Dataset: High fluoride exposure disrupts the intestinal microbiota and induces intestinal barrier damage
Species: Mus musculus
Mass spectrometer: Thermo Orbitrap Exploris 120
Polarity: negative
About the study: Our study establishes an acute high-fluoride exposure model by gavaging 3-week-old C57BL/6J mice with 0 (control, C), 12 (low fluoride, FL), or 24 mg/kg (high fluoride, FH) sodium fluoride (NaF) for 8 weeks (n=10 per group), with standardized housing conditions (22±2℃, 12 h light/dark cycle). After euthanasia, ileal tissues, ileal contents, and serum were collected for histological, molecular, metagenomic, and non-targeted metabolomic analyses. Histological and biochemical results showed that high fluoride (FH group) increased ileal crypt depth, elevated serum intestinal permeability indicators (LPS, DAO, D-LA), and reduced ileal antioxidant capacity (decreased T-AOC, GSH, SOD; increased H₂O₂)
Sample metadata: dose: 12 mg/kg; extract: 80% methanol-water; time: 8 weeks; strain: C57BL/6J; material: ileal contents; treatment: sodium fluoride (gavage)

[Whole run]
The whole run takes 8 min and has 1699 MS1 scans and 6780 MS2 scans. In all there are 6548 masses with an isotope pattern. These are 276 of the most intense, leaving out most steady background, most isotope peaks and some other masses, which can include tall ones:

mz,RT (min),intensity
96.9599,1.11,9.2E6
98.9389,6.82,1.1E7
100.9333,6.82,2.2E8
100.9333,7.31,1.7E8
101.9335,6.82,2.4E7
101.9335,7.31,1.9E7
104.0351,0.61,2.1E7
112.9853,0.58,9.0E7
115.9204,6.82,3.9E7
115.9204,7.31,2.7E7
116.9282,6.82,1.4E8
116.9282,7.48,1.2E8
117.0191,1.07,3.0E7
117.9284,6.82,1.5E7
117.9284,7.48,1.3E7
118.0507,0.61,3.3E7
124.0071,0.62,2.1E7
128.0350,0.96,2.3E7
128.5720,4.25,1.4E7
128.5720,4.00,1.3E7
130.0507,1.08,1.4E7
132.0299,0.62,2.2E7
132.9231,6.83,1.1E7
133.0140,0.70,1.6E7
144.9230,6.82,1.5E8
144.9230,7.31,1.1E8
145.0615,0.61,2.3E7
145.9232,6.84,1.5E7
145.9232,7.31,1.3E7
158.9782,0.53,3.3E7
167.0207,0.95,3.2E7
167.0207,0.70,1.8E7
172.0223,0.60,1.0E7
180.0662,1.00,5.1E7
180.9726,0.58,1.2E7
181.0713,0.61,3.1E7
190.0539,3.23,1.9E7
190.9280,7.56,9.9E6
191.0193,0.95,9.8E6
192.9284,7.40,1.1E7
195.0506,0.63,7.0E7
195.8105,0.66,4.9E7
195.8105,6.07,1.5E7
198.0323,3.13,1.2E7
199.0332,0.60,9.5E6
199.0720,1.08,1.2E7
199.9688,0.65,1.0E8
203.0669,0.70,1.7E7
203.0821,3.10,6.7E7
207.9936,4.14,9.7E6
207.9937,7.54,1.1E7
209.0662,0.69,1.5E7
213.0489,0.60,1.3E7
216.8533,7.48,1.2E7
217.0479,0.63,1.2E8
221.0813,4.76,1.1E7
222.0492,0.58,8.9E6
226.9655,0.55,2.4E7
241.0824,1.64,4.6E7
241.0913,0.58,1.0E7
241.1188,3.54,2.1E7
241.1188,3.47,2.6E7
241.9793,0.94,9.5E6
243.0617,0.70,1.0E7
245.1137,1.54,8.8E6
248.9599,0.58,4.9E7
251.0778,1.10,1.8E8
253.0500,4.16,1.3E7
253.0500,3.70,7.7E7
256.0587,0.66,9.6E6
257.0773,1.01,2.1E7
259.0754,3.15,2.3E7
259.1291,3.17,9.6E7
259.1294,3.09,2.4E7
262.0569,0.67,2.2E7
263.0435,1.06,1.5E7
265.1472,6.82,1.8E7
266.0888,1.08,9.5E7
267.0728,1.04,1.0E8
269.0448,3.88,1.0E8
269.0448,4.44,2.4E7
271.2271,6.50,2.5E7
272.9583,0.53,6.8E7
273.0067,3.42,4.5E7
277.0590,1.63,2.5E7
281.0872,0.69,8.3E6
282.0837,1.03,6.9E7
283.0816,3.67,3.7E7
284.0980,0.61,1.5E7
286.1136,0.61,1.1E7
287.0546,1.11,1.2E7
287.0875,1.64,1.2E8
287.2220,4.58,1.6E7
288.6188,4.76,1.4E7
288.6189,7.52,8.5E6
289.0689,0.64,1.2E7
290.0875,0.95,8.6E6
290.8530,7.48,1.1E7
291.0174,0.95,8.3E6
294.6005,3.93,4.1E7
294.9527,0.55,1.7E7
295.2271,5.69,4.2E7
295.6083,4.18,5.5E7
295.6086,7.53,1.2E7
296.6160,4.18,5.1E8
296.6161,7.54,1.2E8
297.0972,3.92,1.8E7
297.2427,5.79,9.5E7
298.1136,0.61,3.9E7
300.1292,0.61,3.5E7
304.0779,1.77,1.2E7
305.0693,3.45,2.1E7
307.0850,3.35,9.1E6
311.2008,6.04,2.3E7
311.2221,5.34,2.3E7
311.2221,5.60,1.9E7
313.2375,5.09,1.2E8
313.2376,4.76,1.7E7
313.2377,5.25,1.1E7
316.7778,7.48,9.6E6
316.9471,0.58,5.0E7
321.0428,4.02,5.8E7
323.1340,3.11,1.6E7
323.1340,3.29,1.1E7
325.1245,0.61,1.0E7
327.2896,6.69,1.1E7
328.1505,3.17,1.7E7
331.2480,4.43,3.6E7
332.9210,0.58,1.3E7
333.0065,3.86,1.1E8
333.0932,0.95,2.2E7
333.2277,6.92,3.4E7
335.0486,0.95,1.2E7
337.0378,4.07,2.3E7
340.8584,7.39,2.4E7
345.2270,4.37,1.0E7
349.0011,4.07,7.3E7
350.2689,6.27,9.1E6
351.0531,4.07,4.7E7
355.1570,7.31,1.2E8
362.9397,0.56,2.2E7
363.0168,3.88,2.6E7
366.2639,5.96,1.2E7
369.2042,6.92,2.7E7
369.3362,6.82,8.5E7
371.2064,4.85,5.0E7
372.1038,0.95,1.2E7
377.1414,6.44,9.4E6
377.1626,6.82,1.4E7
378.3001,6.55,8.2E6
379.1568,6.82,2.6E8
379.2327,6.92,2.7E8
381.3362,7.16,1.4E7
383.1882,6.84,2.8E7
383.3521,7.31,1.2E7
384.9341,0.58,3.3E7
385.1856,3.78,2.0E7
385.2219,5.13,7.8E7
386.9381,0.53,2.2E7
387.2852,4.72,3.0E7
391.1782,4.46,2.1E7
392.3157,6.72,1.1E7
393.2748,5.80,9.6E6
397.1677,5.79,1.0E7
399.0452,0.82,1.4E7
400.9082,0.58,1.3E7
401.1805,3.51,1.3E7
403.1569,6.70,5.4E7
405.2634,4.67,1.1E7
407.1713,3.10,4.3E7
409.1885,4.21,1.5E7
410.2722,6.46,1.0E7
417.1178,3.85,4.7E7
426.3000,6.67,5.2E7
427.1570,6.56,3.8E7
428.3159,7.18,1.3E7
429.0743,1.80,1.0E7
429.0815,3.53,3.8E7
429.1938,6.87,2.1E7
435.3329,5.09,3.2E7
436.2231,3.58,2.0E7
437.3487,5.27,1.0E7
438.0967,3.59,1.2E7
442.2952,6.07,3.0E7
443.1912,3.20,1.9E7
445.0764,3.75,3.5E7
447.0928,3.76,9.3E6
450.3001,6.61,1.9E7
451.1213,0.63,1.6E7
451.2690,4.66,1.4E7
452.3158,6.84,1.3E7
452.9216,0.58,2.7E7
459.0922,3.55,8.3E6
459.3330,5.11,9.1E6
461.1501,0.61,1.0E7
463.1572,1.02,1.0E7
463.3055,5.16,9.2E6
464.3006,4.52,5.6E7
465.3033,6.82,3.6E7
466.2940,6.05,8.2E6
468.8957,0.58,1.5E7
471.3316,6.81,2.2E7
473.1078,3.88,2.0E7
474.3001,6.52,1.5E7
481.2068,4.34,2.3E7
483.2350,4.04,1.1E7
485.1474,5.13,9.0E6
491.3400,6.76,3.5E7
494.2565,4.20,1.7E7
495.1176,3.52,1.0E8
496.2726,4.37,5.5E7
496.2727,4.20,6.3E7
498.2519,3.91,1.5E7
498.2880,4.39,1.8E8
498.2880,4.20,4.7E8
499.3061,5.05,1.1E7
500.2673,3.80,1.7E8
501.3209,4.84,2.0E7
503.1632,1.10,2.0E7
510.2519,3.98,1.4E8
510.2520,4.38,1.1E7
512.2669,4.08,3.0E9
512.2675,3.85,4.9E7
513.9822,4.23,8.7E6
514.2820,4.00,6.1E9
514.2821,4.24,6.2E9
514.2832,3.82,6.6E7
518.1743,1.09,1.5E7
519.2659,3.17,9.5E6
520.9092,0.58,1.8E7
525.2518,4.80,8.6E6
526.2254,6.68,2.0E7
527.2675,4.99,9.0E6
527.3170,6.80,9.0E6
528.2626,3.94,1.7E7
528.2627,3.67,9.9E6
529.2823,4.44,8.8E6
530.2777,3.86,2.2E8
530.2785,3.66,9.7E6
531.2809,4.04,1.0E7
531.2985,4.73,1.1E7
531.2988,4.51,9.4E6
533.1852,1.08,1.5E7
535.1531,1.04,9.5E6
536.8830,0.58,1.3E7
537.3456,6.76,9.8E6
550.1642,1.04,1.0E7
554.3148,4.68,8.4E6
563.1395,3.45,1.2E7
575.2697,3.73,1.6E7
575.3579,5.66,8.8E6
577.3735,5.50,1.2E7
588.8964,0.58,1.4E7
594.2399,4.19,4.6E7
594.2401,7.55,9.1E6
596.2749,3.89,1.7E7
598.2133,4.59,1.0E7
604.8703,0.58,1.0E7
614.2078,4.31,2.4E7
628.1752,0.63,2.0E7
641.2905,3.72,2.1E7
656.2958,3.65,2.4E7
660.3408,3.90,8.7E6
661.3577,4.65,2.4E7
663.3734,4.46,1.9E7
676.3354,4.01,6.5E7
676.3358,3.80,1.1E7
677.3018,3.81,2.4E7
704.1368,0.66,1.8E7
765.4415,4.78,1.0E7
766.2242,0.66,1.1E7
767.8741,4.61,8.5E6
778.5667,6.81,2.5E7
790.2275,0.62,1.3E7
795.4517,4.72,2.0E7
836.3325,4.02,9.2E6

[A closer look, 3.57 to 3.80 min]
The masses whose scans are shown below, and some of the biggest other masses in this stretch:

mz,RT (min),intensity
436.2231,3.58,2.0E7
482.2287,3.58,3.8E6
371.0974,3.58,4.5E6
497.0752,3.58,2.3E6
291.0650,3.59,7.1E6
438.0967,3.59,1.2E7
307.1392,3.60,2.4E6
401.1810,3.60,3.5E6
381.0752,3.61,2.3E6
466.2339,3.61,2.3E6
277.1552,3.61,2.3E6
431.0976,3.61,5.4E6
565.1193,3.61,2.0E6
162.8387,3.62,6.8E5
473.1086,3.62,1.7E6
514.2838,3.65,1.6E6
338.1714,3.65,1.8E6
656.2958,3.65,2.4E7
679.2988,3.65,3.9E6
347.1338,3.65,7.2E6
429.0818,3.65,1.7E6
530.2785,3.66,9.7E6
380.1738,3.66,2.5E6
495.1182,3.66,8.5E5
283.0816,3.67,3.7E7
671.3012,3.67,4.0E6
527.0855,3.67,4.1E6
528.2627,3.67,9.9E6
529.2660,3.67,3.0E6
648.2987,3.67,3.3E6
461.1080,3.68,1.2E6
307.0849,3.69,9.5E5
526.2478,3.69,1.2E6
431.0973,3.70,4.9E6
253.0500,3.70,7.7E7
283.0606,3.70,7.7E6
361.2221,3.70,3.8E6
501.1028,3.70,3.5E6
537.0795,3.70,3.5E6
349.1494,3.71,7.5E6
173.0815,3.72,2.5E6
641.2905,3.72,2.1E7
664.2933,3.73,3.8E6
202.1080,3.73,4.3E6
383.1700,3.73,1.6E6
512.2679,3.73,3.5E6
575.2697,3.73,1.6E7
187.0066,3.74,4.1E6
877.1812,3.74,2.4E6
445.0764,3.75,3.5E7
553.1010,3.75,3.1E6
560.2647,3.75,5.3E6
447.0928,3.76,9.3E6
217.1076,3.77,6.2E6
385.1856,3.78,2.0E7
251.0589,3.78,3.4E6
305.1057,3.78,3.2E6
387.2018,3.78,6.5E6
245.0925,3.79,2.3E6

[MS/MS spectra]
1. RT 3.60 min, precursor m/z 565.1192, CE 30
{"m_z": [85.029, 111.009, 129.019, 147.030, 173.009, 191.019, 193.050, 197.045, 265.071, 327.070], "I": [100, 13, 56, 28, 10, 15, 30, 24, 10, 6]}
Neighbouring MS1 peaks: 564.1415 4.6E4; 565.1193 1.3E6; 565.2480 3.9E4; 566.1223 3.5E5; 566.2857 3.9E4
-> C25H25O15-; most likely C25H26O15 as [M-H]-. No structure assigned. Confidence 1.00.
Ranked candidates for C25H26O15 [M-H]-: 0.09 COc1cc(C=CC(=O)OC(C(=O)O)C(O)C(O)C(OC(=O)c2cc(OC)c(O)c(OC)c2)C(=O)O)ccc1O (in silico); 0.04 COc1cc(C=CC(=O)OC(C(O)C(=O)O)C(O)C(OC(=O)c2cc(OC)c(O)c(OC)c2)C(=O)O)ccc1O (in silico); 0.03 COc1cc(C=CC(=O)OC(C(OC(=O)c2cc(OC)c(O)c(OC)c2)C(=O)O)C(O)C(O)C(=O)O)ccc1O (in silico); 0.84 none of these
Assigned peaks: 85.029: C4H5O2-; 111.009: C5H3O3-; 129.019: C5H5O4-; 147.030: C5H7O5-; 173.009: C6H5O6-; 191.019: C6H7O7-; 193.050: C10H9O4-; 197.045: C9H9O5-; 265.071: C13H13O6-

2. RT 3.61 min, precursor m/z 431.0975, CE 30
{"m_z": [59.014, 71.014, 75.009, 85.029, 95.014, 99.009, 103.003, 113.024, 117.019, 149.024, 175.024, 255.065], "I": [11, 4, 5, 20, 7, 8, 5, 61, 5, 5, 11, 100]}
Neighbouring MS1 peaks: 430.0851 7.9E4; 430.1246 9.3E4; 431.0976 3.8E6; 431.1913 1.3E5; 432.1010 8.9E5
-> C21H19O10-; most likely C21H20O10 as [M-H]-. No structure assigned. Confidence 0.99.
Assigned peaks: 59.014: C2H3O2-; 71.014: C3H3O2-; 75.009: C2H3O3-; 85.029: C4H5O2-; 95.014: C5H3O2-; 99.009: C4H3O3-; 103.003: C3H3O4-; 113.024: C5H5O3-; 117.019: C4H5O4-; 149.024: C8H5O3-; 175.024: C6H7O6-; 255.065: C15H11O4- loss of C6H8O6

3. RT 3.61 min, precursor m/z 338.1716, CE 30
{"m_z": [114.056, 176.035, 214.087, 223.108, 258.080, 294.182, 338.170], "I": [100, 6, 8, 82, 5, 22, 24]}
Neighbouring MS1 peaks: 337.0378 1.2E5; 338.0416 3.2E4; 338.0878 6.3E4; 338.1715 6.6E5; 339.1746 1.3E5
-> The ion is C16H24N3O5-. Confidence 1.00.
Assigned peaks: 114.056: C5H8NO2-; 176.035: C9H6NO3- loss of C7H18N2O2; 214.087: C13H12NO2-; 223.108: C11H15N2O3- loss of C5H9NO2; 294.182: C15H24N3O3- loss of CO2; 338.170: precursor

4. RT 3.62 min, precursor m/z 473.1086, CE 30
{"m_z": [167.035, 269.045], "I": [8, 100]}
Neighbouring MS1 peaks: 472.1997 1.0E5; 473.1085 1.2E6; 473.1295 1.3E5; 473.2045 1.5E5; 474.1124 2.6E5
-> Ion formula probably C23H21O11-. Possibly formed in the source. Confidence 0.59.
Assigned peaks: 167.035: C8H7O4-; 269.045: C15H9O5-

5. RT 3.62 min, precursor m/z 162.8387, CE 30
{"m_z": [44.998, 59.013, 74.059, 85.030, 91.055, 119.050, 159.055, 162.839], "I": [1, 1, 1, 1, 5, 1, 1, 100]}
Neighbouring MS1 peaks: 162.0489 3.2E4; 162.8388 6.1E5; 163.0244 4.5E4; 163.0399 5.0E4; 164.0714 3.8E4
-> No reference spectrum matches. Formula: undetermined.

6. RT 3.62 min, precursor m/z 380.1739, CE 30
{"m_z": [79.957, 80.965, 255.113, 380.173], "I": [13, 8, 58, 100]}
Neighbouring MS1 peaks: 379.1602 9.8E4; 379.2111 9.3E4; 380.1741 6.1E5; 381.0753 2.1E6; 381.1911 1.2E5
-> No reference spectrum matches. Formula candidates: C16H30NO7S- 0.44.

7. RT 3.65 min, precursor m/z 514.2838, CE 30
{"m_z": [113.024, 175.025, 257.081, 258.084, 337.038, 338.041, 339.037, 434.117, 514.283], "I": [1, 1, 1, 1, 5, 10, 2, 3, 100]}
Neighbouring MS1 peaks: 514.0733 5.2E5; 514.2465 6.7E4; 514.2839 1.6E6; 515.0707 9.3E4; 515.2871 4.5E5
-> Ion formula probably C26H44NO7S-. This scan alone may not settle the call.

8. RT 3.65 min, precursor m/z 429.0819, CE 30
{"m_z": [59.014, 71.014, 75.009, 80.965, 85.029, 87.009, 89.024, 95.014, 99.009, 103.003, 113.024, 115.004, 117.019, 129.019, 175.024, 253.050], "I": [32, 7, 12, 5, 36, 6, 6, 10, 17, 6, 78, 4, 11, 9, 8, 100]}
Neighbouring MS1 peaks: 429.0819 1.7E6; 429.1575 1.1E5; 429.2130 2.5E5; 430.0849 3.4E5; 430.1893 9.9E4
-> Putatively 3,4,5-trihydroxy-6-(5-hydroxy-4-oxo-2-phenylchromen-7-yl)oxyoxane-2-carboxylic acid (C21H18O10, [M-H]-): O=C(O)C1OC(Oc2cc(O)c3c(=O)cc(-c4ccccc4)oc3c2)C(O)C(O)C1O A positional isomer or stereoisomer could give the same spectrum.
Assigned peaks: 59.014: C2H3O2-; 71.014: C3H3O2-; 75.009: C2H3O3-; 85.029: C4H5O2-; 87.009: C3H3O3-; 95.014: C5H3O2-; 99.009: C4H3O3-; 103.003: C3H3O4-; 113.024: C5H5O3-; 117.019: C4H5O4-; 129.019: C5H5O4-; 175.024: C6H7O6-; 253.050: C15H9O4- loss of C6H8O6

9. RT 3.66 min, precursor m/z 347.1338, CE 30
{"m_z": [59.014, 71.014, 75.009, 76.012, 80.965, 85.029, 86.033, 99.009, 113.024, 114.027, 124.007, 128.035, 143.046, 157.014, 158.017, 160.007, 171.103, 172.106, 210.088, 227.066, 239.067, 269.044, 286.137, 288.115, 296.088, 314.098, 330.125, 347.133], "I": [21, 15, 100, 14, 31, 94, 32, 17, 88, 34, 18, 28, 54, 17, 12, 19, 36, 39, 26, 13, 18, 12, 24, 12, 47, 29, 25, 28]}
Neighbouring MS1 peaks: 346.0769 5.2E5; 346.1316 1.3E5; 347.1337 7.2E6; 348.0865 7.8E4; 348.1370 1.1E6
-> Ion formula probably C15H23O9-.

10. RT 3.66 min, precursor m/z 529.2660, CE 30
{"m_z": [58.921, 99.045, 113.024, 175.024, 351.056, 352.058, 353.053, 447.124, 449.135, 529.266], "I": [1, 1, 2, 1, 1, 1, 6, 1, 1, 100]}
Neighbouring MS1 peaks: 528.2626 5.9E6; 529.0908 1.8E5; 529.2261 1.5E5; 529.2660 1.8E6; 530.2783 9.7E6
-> Ion formula probably C26H41O11-. This ion alone may not settle the call.

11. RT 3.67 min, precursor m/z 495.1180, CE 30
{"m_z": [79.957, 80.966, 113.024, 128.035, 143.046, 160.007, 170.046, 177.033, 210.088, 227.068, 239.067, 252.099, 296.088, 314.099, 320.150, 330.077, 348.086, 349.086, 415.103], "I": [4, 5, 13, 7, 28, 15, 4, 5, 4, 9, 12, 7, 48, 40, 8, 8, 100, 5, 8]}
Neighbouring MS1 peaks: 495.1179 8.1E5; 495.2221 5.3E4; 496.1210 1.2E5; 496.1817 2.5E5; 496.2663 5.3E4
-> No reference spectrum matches. Formula candidates: C20H23N4O9S- 0.21. By mass alone: 143.046 C5H7N2O3-, 128.035 C5H6NO3-, 113.024 C5H5O3-.

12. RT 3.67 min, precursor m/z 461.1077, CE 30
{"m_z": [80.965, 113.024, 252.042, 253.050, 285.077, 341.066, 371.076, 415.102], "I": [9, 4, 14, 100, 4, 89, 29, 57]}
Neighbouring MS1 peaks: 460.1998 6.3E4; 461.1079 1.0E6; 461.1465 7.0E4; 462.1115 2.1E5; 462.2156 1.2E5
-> The ion is C22H21O11-. Confidence 1.00.
Assigned peaks: 113.024: C5H5O3-; 252.042: C15H8O4-•; 253.050: C15H9O4-; 285.077: C16H13O5- loss of C6H8O6; 341.066: C18H13O7- loss of C4H8O4; 371.076: C19H15O8- loss of C3H6O3; 415.102: C21H19O9- loss of CH2O2

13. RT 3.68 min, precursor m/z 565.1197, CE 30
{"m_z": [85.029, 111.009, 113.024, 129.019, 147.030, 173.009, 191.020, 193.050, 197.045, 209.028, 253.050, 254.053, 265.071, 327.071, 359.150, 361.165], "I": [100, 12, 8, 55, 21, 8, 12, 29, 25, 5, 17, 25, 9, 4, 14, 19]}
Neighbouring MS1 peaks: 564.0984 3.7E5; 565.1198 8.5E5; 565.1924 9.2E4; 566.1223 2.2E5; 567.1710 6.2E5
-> C25H25O15-; most likely C25H26O15 as [M-H]-. No structure assigned. Confidence 0.96.
Ranked candidates for C25H26O15 [M-H]-: 0.09 COc1cc(C=CC(=O)OC(C(=O)O)C(O)C(O)C(OC(=O)c2cc(OC)c(O)c(OC)c2)C(=O)O)ccc1O (in silico); 0.04 COc1cc(C=CC(=O)OC(C(O)C(=O)O)C(O)C(OC(=O)c2cc(OC)c(O)c(OC)c2)C(=O)O)ccc1O (in silico); 0.03 COc1cc(C=CC(=O)OC(C(OC(=O)c2cc(OC)c(O)c(OC)c2)C(=O)O)C(O)C(O)C(=O)O)ccc1O (in silico); 0.84 none of these
Assigned peaks: 85.029: C4H5O2-; 111.009: C5H3O3-; 113.024: C5H5O3-; 129.019: C5H5O4-; 147.030: C5H7O5-; 173.009: C6H5O6-; 191.020: C6H7O7-; 193.050: C10H9O4-; 197.045: C9H9O5-; 253.050: C15H9O4-; 265.071: C13H13O6-; 327.071: C14H15O9-

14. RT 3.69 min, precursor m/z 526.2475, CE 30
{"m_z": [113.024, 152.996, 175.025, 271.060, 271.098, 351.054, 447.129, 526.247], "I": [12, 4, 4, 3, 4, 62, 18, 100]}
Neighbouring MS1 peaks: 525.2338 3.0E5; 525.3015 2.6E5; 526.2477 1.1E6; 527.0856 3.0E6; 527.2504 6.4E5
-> Ion formula probably C26H40NO8S-. This spectrum alone may not be enough to confirm it.

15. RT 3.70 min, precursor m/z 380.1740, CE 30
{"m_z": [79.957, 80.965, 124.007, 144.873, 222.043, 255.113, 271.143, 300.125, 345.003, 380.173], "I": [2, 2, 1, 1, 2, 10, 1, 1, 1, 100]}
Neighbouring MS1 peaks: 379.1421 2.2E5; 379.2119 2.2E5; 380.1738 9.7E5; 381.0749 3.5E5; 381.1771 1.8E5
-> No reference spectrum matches. Formula candidates: C16H30NO7S- 0.27.

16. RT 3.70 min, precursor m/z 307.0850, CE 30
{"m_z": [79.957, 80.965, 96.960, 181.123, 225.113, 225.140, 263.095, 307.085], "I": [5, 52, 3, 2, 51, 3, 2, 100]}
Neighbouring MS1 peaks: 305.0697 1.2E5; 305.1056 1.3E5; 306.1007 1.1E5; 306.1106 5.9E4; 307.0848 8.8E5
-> The ion is C12H19O7S-. Confidence 0.99.
Assigned peaks: 80.965: HO3S-; 96.960: HO4S-; 181.123: C11H17O2- loss of CH2O5S; 225.113: C12H17O4- loss of H2O3S; 263.095: C11H19O5S- loss of CO2; 307.085: precursor

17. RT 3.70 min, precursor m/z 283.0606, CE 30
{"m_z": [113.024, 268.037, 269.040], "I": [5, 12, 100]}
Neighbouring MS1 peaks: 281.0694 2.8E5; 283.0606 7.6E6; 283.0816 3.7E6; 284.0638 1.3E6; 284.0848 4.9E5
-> C16H11O5-; most likely C16H12O5 as [M-H]-. No structure assigned. Much of the strong signal is not assigned to this ion.

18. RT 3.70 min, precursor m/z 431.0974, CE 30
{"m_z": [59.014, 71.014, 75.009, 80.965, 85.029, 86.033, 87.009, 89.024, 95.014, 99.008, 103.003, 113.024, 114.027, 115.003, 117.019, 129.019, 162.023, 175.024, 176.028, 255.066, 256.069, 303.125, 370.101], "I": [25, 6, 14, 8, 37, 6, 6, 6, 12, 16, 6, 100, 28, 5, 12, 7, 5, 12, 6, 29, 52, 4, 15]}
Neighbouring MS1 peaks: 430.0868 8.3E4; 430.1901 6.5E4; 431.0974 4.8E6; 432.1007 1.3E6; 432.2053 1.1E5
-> C21H19O10-; most likely C21H20O10 as [M-H]-. No structure assigned. Confidence 0.95.
Assigned peaks: 59.014: C2H3O2-; 71.014: C3H3O2-; 75.009: C2H3O3-; 85.029: C4H5O2-; 87.009: C3H3O3-; 89.024: C3H5O3-; 95.014: C5H3O2-; 99.008: C4H3O3-; 103.003: C3H3O4-; 113.024: C5H5O3-; 115.003: C4H3O4-; 117.019: C4H5O4-; 129.019: C5H5O4-; 175.024: C6H7O6-; 255.066: C15H11O4- loss of C6H8O6

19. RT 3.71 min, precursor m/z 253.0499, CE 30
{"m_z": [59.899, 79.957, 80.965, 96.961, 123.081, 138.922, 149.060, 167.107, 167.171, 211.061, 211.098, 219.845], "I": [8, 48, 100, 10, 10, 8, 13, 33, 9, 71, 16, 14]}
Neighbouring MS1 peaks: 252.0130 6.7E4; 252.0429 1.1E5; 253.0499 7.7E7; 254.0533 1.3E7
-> Reads as inorganic or metal-containing ion. This scan alone may not settle the call. Confidence 0.78.

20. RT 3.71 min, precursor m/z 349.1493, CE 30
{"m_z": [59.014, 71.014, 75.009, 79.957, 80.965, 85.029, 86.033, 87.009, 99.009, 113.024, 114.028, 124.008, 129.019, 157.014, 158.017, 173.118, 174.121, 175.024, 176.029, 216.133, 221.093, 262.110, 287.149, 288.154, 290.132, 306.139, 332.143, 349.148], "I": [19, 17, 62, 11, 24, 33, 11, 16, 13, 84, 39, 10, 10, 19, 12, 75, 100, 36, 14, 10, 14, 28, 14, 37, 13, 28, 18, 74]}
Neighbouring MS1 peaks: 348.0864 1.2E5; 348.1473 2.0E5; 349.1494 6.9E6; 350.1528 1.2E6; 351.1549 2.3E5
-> C15H25O9-; most likely C15H26O9 as [M-H]-. No structure assigned. Confidence 0.95.
Assigned peaks: 59.014: C2H3O2-; 71.014: C3H3O2-; 75.009: C2H3O3-; 85.029: C4H5O2-; 87.009: C3H3O3-; 99.009: C4H3O3-; 113.024: C5H5O3-; 129.019: C5H5O4-; 157.014: C6H5O5- loss of C9H20O4; 173.118: C9H17O3- loss of C6H8O6; 175.024: C6H7O6- loss of C9H18O3; 287.149: C14H23O6- loss of CH2O3; 349.148: precursor

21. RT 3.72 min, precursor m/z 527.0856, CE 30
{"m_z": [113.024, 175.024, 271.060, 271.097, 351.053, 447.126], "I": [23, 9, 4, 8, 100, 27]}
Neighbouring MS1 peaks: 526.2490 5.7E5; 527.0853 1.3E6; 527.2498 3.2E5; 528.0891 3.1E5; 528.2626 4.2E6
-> C22H23O13S-; most likely C22H24O13S as [M-H]-. No structure assigned. Confidence 0.91.
Assigned peaks: 113.024: C5H5O3-; 175.024: C6H7O6-; 271.060: C15H11O5-; 271.097: C16H15O4-; 351.053: C16H15O7S- loss of C6H8O6

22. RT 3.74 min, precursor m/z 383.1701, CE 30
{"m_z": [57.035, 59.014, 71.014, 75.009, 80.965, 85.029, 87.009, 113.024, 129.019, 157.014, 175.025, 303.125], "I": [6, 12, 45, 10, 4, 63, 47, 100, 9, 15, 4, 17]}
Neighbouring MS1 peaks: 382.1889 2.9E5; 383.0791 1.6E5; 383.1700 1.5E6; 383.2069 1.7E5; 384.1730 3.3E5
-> C19H27O8-; most likely C19H28O8 as [M-H]-. No structure assigned. Confidence 0.98.
Assigned peaks: 57.035: C3H5O-; 59.014: C2H3O2-; 71.014: C3H3O2-; 75.009: C2H3O3-; 85.029: C4H5O2-; 87.009: C3H3O3-; 113.024: C5H5O3-; 129.019: C5H5O4-; 157.014: C6H5O5-; 175.025: C6H7O6-

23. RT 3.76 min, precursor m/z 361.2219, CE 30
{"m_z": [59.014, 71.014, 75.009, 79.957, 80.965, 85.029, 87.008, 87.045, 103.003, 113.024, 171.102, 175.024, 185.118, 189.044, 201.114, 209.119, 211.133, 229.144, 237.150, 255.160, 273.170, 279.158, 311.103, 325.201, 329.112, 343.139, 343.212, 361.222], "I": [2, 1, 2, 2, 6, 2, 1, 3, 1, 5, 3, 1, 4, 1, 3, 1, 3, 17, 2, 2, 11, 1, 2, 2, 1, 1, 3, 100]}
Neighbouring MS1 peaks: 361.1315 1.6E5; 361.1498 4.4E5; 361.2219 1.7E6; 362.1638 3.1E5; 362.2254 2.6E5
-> C18H33O7-; most likely C18H34O7 as [M-H]-. No structure assigned. Confidence 0.98.
Ranked candidates for C18H34O7 [M-H]-: 0.07 CCC(O)C(O)CC(O)C(O)C=CC(O)CCCCCCCC(=O)O (in silico); 0.04 CCC(O)C(O)CC1OC(C(O)CCCCCCCC(=O)O)CC1O (in silico); 0.89 none of these
Assigned peaks: 59.014: C2H3O2-; 71.014: C3H3O2-; 75.009: C2H3O3-; 85.029: C4H5O2-; 87.008: C3H3O3-; 87.045: C4H7O2-; 103.003: C3H3O4-; 113.024: C5H5O3-; 171.102: C9H15O3- loss of C9H18O4; 175.024: C6H7O6- loss of C12H26O; 185.118: C10H17O3- loss of C8H16O4; 201.114: C10H17O4- loss of C8H16O3; 211.133: C12H19O3- loss of C6H14O4; 229.144: C12H21O4- loss of C6H12O3; 255.160: C14H23O4- loss of C4H10O3; 273.170: C14H25O5- loss of C4H8O2; 325.201: C18H29O5- loss of 2 H2O; 343.212: C18H31O6- loss of H2O; 361.222: precursor

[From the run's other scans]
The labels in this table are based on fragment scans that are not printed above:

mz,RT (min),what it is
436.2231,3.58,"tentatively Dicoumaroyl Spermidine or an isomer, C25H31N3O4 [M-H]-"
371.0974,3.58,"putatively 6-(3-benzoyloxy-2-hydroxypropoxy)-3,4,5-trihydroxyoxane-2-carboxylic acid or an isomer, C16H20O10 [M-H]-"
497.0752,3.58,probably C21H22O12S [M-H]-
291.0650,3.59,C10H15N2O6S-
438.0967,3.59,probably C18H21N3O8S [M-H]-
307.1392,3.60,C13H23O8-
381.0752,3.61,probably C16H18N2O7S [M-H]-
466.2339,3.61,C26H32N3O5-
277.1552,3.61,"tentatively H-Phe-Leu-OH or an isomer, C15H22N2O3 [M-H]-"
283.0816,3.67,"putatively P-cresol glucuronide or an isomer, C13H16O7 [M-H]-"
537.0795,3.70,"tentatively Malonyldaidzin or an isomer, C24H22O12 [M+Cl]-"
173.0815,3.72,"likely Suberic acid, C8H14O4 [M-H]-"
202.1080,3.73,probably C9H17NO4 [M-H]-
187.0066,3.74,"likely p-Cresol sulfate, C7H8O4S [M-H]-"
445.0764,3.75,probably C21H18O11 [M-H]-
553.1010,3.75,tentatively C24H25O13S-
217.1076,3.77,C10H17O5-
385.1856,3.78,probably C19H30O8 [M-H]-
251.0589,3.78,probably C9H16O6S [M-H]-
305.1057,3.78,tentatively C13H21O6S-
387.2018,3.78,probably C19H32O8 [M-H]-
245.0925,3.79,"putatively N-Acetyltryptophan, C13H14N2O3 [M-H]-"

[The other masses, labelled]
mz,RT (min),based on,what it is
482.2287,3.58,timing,probably [M+HCOO]- of the molecule that gives 436.2231 (tentatively Dicoumaroyl Spermidine or an isomer)
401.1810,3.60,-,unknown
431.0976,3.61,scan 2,probably C21H20O10 [M-H]-
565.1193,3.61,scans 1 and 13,probably C25H26O15 [M-H]-
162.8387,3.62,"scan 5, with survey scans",probably an isotope peak of 160.8417
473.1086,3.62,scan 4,tentatively C23H21O11-
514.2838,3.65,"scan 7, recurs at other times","tentatively C26H44NO7S- (perhaps background, or a peak's tail)"
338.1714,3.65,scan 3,C16H24N3O5-
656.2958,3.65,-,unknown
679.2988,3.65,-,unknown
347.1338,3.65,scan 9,tentatively C15H23O9-
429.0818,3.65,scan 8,"putatively 3,4,5-trihydroxy-6-(5-hydroxy-4-oxo-2-phenylchromen-7-yl)oxyoxane-2-carboxylic acid or an isomer, C21H18O10 [M-H]-"
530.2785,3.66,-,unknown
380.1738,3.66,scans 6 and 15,unknown
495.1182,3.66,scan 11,unknown
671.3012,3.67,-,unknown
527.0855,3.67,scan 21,probably C22H24O13S [M-H]-
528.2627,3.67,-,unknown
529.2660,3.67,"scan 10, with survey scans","probably an isotope peak of 528.2627, and not the ion that its scan alone suggests"
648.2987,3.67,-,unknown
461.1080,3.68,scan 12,C22H21O11-
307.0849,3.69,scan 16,C12H19O7S-
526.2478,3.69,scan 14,tentatively C26H40NO8S-
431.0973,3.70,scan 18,probably C21H20O10 [M-H]-
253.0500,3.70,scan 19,probably an inorganic or metal-containing ion
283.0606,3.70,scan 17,probably C16H12O5 [M-H]- (the spectrum may be mixed)
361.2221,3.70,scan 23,probably C18H34O7 [M-H]-
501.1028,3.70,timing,probably [M-H]- of the molecule that gives 537.0795 (tentatively Malonyldaidzin or an isomer)
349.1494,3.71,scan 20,probably C15H26O9 [M-H]-
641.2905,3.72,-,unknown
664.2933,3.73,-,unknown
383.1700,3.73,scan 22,probably C19H28O8 [M-H]-
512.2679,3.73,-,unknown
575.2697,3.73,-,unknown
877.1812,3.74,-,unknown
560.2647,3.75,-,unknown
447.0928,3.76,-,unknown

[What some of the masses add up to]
- At 3.58 min, 2 masses probably come from one molecule, tentatively Dicoumaroyl Spermidine or an isomer (C25H31N3O4): 436.2231 [M-H]- and 482.2287 [M+HCOO]-.
- At 3.70 min, 2 masses probably come from one molecule, tentatively Malonyldaidzin or an isomer (C24H22O12): 537.0795 [M+Cl]- and 501.1028 [M-H]-.